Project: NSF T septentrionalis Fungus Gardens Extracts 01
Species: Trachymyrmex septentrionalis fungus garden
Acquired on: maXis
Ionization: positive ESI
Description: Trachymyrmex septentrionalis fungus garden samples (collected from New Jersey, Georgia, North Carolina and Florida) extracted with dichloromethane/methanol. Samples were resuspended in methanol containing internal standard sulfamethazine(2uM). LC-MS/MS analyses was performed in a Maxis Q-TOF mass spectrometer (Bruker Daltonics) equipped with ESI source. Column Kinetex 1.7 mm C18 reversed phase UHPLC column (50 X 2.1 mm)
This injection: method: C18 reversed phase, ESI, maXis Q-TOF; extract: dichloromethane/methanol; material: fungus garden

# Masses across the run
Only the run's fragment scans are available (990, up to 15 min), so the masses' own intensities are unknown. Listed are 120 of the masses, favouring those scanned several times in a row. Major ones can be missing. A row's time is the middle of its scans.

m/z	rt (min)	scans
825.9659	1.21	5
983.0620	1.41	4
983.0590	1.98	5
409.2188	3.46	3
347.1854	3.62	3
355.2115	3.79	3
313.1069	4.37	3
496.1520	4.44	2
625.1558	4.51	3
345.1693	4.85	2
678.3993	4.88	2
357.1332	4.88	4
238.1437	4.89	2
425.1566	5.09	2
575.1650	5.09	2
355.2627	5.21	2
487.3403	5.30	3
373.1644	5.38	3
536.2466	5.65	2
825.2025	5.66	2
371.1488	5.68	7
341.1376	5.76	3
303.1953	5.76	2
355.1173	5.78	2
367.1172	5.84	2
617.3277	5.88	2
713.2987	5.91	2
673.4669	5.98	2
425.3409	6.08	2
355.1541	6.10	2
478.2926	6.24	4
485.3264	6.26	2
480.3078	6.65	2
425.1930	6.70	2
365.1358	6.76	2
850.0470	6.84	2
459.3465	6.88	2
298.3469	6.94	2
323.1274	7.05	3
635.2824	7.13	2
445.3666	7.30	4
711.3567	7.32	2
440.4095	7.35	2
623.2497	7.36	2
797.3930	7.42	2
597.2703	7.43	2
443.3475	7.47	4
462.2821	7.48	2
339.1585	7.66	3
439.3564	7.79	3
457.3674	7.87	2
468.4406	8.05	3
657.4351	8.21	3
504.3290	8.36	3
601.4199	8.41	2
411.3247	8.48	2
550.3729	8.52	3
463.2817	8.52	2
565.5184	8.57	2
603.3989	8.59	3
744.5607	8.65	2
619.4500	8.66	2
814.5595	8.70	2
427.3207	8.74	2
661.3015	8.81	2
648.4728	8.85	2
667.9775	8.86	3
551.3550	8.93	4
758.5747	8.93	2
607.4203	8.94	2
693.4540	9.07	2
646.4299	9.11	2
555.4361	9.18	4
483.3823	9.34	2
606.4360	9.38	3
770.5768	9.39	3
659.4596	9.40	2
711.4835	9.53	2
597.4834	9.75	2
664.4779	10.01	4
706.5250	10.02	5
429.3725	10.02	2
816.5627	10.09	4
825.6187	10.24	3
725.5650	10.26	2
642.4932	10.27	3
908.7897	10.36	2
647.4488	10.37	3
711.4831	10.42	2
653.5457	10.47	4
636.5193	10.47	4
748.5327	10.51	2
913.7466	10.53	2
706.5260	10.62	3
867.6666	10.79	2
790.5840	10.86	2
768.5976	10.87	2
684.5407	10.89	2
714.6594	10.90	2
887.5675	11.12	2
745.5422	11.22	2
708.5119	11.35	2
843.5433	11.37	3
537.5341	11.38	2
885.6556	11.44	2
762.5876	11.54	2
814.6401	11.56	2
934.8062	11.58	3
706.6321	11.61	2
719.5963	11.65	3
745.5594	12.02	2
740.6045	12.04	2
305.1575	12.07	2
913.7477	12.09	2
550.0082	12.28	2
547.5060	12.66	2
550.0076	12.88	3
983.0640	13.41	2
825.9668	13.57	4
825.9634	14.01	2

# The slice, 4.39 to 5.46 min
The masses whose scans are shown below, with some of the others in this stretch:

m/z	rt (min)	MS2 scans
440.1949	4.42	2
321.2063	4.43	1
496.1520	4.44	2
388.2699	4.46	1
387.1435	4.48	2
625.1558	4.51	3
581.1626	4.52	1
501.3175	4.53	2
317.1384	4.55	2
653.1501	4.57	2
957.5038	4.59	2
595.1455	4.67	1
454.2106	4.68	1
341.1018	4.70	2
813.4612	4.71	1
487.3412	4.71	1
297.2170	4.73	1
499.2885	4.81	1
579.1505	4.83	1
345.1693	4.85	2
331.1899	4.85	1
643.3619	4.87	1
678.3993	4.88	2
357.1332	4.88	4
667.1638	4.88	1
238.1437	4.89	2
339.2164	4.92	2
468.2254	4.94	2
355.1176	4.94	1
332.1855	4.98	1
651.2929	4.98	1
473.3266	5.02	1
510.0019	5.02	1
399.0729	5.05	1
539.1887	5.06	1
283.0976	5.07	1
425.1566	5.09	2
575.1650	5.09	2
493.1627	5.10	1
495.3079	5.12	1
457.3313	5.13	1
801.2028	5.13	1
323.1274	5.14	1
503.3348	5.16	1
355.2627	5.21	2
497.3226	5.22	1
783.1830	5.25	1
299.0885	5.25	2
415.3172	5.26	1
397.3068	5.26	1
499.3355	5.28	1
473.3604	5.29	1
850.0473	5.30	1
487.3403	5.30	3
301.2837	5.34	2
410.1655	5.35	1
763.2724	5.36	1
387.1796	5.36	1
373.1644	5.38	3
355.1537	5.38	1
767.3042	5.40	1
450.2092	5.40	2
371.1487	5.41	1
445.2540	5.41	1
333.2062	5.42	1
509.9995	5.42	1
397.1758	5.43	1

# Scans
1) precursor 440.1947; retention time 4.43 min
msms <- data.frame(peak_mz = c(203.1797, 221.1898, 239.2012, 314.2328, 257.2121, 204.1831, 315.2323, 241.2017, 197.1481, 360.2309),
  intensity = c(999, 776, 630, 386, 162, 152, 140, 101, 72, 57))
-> Best ion formula, uncertain: C18H34NO9S+.
Fragment ions:
  203.1797: C15H23+
  221.1898: C15H25O+
  239.2012: C15H27O2+
  257.2121: C15H29O3+
  314.2328: C17H32NO4+
Candidates for C18H33NO9S [M+H]+, with the chance of each:
  0.20 16-(carboxymethylamino)-16-oxo-2-sulfooxyhexadecanoic acid, O=C(O)CNC(=O)CCCCCCCCCCCCCC(OS(=O)(=O)O)C(=O)O
  0.80 other

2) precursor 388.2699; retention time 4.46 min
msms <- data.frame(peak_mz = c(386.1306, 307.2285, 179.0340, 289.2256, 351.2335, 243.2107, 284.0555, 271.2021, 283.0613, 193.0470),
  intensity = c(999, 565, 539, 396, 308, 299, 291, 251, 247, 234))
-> Best ion formula, uncertain: C20H38NO6+. A better scan would help confirm this.

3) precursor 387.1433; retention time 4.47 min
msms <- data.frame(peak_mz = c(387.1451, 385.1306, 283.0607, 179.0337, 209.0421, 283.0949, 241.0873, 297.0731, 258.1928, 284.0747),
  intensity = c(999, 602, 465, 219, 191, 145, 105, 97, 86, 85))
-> Best ion formula, uncertain: C21H23O7+.

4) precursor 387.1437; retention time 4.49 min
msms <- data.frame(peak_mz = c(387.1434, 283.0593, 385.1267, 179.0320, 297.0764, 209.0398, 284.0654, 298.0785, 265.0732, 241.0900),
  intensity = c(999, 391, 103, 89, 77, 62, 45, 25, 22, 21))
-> Likely formula C21H22O7 ([M+H]+, ion C21H23O7+).
Fragment ions:
  283.0593: C16H11O5+
  297.0764: C17H13O5+ loss of C4H10O2
  387.1434: precursor

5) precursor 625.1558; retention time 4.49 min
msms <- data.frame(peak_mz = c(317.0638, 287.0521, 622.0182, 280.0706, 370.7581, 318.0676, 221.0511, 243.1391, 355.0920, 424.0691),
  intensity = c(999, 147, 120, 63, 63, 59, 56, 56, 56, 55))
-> Composition C31H29O14+; not identified further. A better scan would help confirm this.
Fragment ions:
  317.0638: C16H13O7+

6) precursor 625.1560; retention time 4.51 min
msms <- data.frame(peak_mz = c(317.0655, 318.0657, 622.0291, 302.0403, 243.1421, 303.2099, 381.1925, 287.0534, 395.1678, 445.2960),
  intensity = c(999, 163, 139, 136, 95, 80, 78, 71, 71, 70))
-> Best ion formula, uncertain: C31H29O14+.
Fragment ions:
  287.0534: C15H11O6+
  317.0655: C16H13O7+

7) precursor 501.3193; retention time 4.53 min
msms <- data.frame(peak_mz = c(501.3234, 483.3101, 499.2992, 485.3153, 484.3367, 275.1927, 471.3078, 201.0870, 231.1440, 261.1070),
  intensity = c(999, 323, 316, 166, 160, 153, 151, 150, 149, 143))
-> Best ion formula, uncertain: C30H45O6+. A better scan would help confirm this.

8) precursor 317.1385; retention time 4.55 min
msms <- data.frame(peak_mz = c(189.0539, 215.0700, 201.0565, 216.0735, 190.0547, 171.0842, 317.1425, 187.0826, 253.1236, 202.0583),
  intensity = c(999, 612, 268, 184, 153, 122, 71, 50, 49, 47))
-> Likely formula C18H20O5 ([M+H]+, ion C18H21O5+). A better scan would help confirm this.
Fragment ions:
  189.0539: C11H9O3+
  215.0700: C13H11O3+
Candidates for C18H20O5 [M+H]+, with the chance of each:
  0.11 CC(=O)OC(CC=C(C)C)c1coc(-c2cc(O)ccc2O)c1
  0.89 other

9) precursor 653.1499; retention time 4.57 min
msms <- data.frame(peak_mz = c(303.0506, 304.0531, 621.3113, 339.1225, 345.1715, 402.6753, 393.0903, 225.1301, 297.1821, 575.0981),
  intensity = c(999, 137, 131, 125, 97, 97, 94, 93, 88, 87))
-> Best ion formula, uncertain: C32H29O15+.
Fragment ions:
  303.0506: C15H11O7+
  339.1225: C20H19O5+

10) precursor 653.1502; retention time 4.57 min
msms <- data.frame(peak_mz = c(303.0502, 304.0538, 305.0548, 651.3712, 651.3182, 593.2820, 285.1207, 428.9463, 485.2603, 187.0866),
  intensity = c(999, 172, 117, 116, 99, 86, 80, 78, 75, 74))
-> Best ion formula, uncertain: C32H29O15+. A better scan would help confirm this.
Fragment ions:
  303.0502: C15H11O7+

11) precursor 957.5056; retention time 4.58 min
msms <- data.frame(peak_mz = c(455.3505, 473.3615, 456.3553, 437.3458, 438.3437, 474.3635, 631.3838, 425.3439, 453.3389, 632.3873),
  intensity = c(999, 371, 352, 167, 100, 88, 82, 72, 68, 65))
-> Likely formula C48H76O19 ([M+H]+, ion C48H77O19+).
Fragment ions:
  437.3458: C23H49O7+
  455.3505: C30H47O3+
  473.3615: C30H49O4+
  631.3838: C36H55O9+

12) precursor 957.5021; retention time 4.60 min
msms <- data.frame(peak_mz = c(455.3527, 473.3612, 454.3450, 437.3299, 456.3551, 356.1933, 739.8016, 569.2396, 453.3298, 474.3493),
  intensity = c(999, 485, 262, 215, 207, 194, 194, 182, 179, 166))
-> Likely formula C48H76O19 ([M+H]+, ion C48H77O19+). A better scan would help confirm this.
Fragment ions:
  454.3450: C30H46O3+•
  455.3527: C30H47O3+
  473.3612: C30H49O4+
  474.3493: C33H46O2+•

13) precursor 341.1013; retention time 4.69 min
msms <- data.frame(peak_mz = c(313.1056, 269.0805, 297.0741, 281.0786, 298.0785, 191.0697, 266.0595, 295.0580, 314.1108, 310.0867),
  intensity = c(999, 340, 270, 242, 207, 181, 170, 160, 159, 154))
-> Composition C19H17O6+; not identified further. Likely class: Isoflavonoids.
Fragment ions:
  191.0697: C11H11O3+
  269.0805: C16H13O4+ loss of C3H4O2
  297.0741: C17H13O5+ loss of C2H4O
  313.1056: C18H17O5+ loss of CO

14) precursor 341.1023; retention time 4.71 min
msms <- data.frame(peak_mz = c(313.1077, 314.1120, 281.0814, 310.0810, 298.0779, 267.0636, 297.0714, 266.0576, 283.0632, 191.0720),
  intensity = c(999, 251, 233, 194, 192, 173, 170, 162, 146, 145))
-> Composition C19H17O6+; not identified further. Likely class: Isoflavonoids.
Fragment ions:
  266.0576: C16H10O4+•
  267.0636: C16H11O4+ loss of C3H6O2
  281.0814: C17H13O4+ loss of C2H4O2
  313.1077: C18H17O5+ loss of CO

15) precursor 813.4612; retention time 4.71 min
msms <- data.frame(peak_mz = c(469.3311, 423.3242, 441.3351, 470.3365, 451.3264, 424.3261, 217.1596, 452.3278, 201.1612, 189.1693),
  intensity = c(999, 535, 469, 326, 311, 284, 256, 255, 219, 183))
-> Composition C42H69O15+; not identified further. Likely class: Prenol lipids.
Fragment ions:
  423.3242: C29H43O2+
  441.3351: C29H45O3+
  451.3264: C23H47O8+
  452.3278: C30H44O3+•
  469.3311: C30H45O4+

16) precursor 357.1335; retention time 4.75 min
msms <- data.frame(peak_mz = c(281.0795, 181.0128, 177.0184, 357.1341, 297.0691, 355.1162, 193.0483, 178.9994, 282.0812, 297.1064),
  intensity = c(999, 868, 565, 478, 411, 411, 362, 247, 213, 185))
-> Best ion formula, uncertain: C20H21O6+.

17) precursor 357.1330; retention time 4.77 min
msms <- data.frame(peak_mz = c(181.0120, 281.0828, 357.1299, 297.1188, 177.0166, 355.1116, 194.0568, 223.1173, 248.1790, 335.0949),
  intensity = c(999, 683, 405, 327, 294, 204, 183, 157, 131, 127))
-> Best ion formula, uncertain: C20H21O6+.

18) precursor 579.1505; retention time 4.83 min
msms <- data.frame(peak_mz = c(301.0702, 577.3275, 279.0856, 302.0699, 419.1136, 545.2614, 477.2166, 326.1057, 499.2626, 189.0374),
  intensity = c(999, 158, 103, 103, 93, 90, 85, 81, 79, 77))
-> Best ion formula, uncertain: C30H27O12+.
Fragment ions:
  279.0856: C14H15O6+
  301.0702: C16H13O6+
  419.1136: C24H19O7+

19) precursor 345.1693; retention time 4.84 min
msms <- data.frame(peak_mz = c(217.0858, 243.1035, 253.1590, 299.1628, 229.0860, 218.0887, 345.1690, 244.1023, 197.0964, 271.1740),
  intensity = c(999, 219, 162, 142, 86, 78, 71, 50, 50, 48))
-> Composition C20H25O5+; not identified further. A better scan would help confirm this.
Fragment ions:
  197.0964: C14H13O+
  217.0858: C13H13O3+
  229.0860: C14H13O3+
  253.1590: C18H21O+ loss of C2H4O4
  299.1628: C19H23O3+ loss of CH2O2
  345.1690: precursor

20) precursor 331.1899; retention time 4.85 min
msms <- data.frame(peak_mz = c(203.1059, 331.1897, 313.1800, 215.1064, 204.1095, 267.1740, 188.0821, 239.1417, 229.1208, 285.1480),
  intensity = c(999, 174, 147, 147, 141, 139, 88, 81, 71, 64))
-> Composition C20H27O4+; not identified further. Likely class: Prenol lipids.
Fragment ions:
  203.1059: C13H15O2+
  215.1064: C14H15O2+
  239.1417: C17H19O+ loss of C3H8O3
  267.1740: C19H23O+ loss of CH2O2 + H2O
  285.1480: C18H21O3+ loss of C2H6O
  313.1800: C20H25O3+ loss of H2O
  331.1897: precursor

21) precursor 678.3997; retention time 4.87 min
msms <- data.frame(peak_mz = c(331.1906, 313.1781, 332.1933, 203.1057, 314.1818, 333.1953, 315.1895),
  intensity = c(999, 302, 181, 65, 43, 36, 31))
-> Tentatively 15-Hydroxy-7-oxodehydroabietic acid, CC(C)(O)c1ccc2c(c1)C(=O)CC1C(C)(C(=O)O)CCCC21C or a related isomer (C20H26O4, [2M+NH4]+). Another ion of the same compound would help confirm this.
Fragment ions:
  203.1057: C13H15O2+
  313.1781: C20H25O3+
  331.1906: C20H27O4+

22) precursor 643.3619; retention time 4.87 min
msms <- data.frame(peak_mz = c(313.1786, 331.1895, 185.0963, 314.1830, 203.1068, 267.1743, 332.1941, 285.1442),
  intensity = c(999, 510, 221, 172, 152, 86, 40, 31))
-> Best ion formula, uncertain: C40H51O7+. Another ion of the same compound would help confirm this.
Fragment ions:
  185.0963: C13H13O+
  203.1068: C13H15O2+
  267.1743: C19H23O+
  313.1786: C20H25O3+
  331.1895: C20H27O4+

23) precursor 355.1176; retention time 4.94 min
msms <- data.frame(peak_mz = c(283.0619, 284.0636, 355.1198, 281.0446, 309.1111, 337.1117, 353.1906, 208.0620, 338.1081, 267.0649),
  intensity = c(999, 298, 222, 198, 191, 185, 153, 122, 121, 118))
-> Likely formula C20H18O6 ([M+H]+, ion C20H19O6+).

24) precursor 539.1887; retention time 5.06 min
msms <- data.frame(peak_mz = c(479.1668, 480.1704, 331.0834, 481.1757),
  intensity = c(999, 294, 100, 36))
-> Best ion formula, uncertain: C27H32NaO10+.
Fragment ions:
  479.1668: C25H28NaO8+ loss of C2H4O2

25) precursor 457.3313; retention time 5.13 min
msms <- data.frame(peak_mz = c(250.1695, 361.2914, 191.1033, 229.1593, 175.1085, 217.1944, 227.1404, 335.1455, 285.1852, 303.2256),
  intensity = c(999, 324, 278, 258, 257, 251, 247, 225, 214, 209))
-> Best ion formula, uncertain: C29H45O4+.

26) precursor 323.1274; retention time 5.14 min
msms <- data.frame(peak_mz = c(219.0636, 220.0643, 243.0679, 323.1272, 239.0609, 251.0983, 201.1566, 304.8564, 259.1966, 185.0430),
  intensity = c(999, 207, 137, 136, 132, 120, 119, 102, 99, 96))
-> Best ion formula, uncertain: C20H19O4+.

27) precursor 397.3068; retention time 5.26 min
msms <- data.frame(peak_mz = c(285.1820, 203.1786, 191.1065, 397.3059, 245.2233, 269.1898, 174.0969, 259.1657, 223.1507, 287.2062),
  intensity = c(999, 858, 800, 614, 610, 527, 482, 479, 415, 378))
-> Ranked ion formulas (unconfirmed): C22H41N2O4+, score 0.79; C25H42NaO2+, score 0.14. Top candidate: [M+H]+ of C22H40N2O4. If C22H41N2O4+: fragments: 285.1820 C14H25N2O4+, 269.1898 C19H25O+, 259.1657 C12H23N2O4+, 245.2233 C13H29N2O2+, 203.1786 C15H23+, 191.1065 C12H15O2+. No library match.

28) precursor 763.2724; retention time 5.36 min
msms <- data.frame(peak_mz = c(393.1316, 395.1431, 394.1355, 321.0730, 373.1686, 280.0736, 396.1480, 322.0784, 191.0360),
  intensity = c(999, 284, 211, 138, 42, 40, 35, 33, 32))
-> Composition C42H44NaO12+; not identified further.
Fragment ions:
  321.0730: C17H14NaO5+
  373.1686: C14H29O11+
  395.1431: C30H19O+

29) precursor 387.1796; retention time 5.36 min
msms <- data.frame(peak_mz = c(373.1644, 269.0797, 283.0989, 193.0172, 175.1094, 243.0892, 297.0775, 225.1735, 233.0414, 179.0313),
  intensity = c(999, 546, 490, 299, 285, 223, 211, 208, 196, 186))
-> Best ion formula, uncertain: C22H27O6+. Some main peaks are unassigned, so the spectrum may be mixed.

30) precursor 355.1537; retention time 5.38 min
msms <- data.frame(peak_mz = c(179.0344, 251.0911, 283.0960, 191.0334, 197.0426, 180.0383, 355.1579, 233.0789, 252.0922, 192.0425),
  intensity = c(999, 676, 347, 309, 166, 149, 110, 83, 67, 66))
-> Likely formula C21H22O5 ([M+H]+, ion C21H23O5+).
Fragment ions:
  179.0344: C9H7O4+
  191.0334: C10H7O4+
  251.0911: C13H15O5+
  283.0960: C17H15O4+ loss of C4H8O
  355.1579: precursor

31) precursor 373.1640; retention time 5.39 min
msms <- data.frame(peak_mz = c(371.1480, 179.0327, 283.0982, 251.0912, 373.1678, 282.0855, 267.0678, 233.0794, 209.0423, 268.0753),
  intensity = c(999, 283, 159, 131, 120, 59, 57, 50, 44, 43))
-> Composition C21H25O6+; not identified further. A better scan would help confirm this.

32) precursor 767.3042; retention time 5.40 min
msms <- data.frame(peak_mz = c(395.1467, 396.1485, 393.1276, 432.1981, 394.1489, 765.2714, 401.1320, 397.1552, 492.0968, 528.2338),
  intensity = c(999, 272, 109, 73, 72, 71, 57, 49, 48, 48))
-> Likely formula C21H24O6 ([2M+Na]+, ion C42H48NaO12+). Another ion of the same compound would help confirm this.
Fragment ions:
  393.1276: C30H17O+
  397.1552: C28H22NaO+
  401.1320: C32H17+

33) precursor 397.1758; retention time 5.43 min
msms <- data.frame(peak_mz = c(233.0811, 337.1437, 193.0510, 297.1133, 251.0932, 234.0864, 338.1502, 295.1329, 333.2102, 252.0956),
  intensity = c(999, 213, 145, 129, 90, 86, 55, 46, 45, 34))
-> Best ion formula, uncertain: C22H25N2O5+.
Fragment ions:
  233.0811: C13H13O4+
  295.1329: C19H19O3+
  297.1133: C18H17O4+
  337.1437: C21H21O4+ loss of CH4N2O
Candidates for C22H24N2O5 [M+H]+, with the chance of each:
  0.17 COc1cc(OC)c2c(C)c(CC(=O)N(C)CCc3ccccn3)c(=O)oc2c1
  0.83 other

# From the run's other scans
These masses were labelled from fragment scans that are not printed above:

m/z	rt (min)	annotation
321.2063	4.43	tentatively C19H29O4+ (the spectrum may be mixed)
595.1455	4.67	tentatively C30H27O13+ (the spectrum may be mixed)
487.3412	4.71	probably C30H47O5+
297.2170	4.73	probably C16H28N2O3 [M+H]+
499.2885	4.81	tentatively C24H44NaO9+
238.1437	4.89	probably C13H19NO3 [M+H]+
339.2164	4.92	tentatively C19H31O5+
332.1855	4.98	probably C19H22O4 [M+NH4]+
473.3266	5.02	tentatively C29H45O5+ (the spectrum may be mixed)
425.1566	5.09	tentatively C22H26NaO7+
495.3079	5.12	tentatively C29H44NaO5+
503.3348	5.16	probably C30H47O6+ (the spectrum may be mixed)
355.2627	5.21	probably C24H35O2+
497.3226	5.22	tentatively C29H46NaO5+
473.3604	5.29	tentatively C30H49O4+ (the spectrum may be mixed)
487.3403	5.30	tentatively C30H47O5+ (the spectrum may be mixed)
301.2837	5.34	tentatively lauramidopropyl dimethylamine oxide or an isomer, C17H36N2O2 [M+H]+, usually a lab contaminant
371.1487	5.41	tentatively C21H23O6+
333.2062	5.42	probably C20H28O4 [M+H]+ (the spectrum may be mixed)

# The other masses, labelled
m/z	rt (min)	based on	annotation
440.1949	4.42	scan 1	tentatively C18H34NO9S+
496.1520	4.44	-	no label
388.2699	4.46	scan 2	tentatively C20H38NO6+
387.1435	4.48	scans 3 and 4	probably C21H22O7 [M+H]+
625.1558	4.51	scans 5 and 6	probably C31H29O14+
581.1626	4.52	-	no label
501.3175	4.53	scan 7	tentatively C30H45O6+
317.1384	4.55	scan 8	probably C18H20O5 [M+H]+
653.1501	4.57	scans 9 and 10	tentatively C32H29O15+
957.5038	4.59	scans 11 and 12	probably C48H76O19 [M+H]+
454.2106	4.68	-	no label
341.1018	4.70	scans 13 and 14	C19H17O6+
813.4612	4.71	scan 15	C42H69O15+
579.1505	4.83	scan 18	tentatively C30H27O12+
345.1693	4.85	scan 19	probably C20H25O5+
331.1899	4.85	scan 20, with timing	probably [M+H]+ of the molecule that gives 678.3993 (tentatively 15-Hydroxy-7-oxodehydroabietic acid or an isomer)
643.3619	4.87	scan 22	tentatively C40H51O7+
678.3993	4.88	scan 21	tentatively 15-Hydroxy-7-oxodehydroabietic acid or an isomer, C20H26O4 [2M+NH4]+
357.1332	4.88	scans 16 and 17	tentatively C20H21O6+
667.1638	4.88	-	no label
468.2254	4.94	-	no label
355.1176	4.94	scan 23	probably C20H18O6 [M+H]+
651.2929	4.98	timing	probably [2M+Na]+ of the molecule that gives 332.1855 (C19H22O4)
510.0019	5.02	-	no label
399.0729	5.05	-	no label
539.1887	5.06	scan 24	tentatively C27H32NaO10+
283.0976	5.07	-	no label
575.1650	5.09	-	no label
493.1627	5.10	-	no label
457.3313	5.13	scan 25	tentatively C29H45O4+
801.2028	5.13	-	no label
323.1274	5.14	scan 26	tentatively C20H19O4+
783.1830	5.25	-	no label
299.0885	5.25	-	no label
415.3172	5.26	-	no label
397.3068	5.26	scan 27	no label
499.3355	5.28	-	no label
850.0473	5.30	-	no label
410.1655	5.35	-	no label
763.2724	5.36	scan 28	C42H44NaO12+
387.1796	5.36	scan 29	tentatively C22H27O6+ (the spectrum may be mixed)
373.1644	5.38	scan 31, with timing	probably [M+H]+ of the molecule that gives 767.3042 (C21H24O6)
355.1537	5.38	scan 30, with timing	probably [M+H-H2O]+ of the molecule that gives 767.3042 (C21H24O6)
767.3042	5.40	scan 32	probably C21H24O6 [2M+Na]+
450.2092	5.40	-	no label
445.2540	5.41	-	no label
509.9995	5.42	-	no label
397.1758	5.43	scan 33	tentatively C22H25N2O5+

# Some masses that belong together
- At 4.88 min, 2 masses probably come from one molecule, tentatively 15-Hydroxy-7-oxodehydroabietic acid or an isomer (C20H26O4): 678.3993 [2M+NH4]+ and 331.1899 [M+H]+.
- At 4.98 min, 2 masses probably come from one molecule, C19H22O4: 332.1855 [M+NH4]+ and 651.2929 [2M+Na]+.
- At 5.40 min, 3 masses probably come from one molecule, C21H24O6: 767.3042 [2M+Na]+, 373.1644 [M+H]+ and 355.1537 [M+H-H2O]+.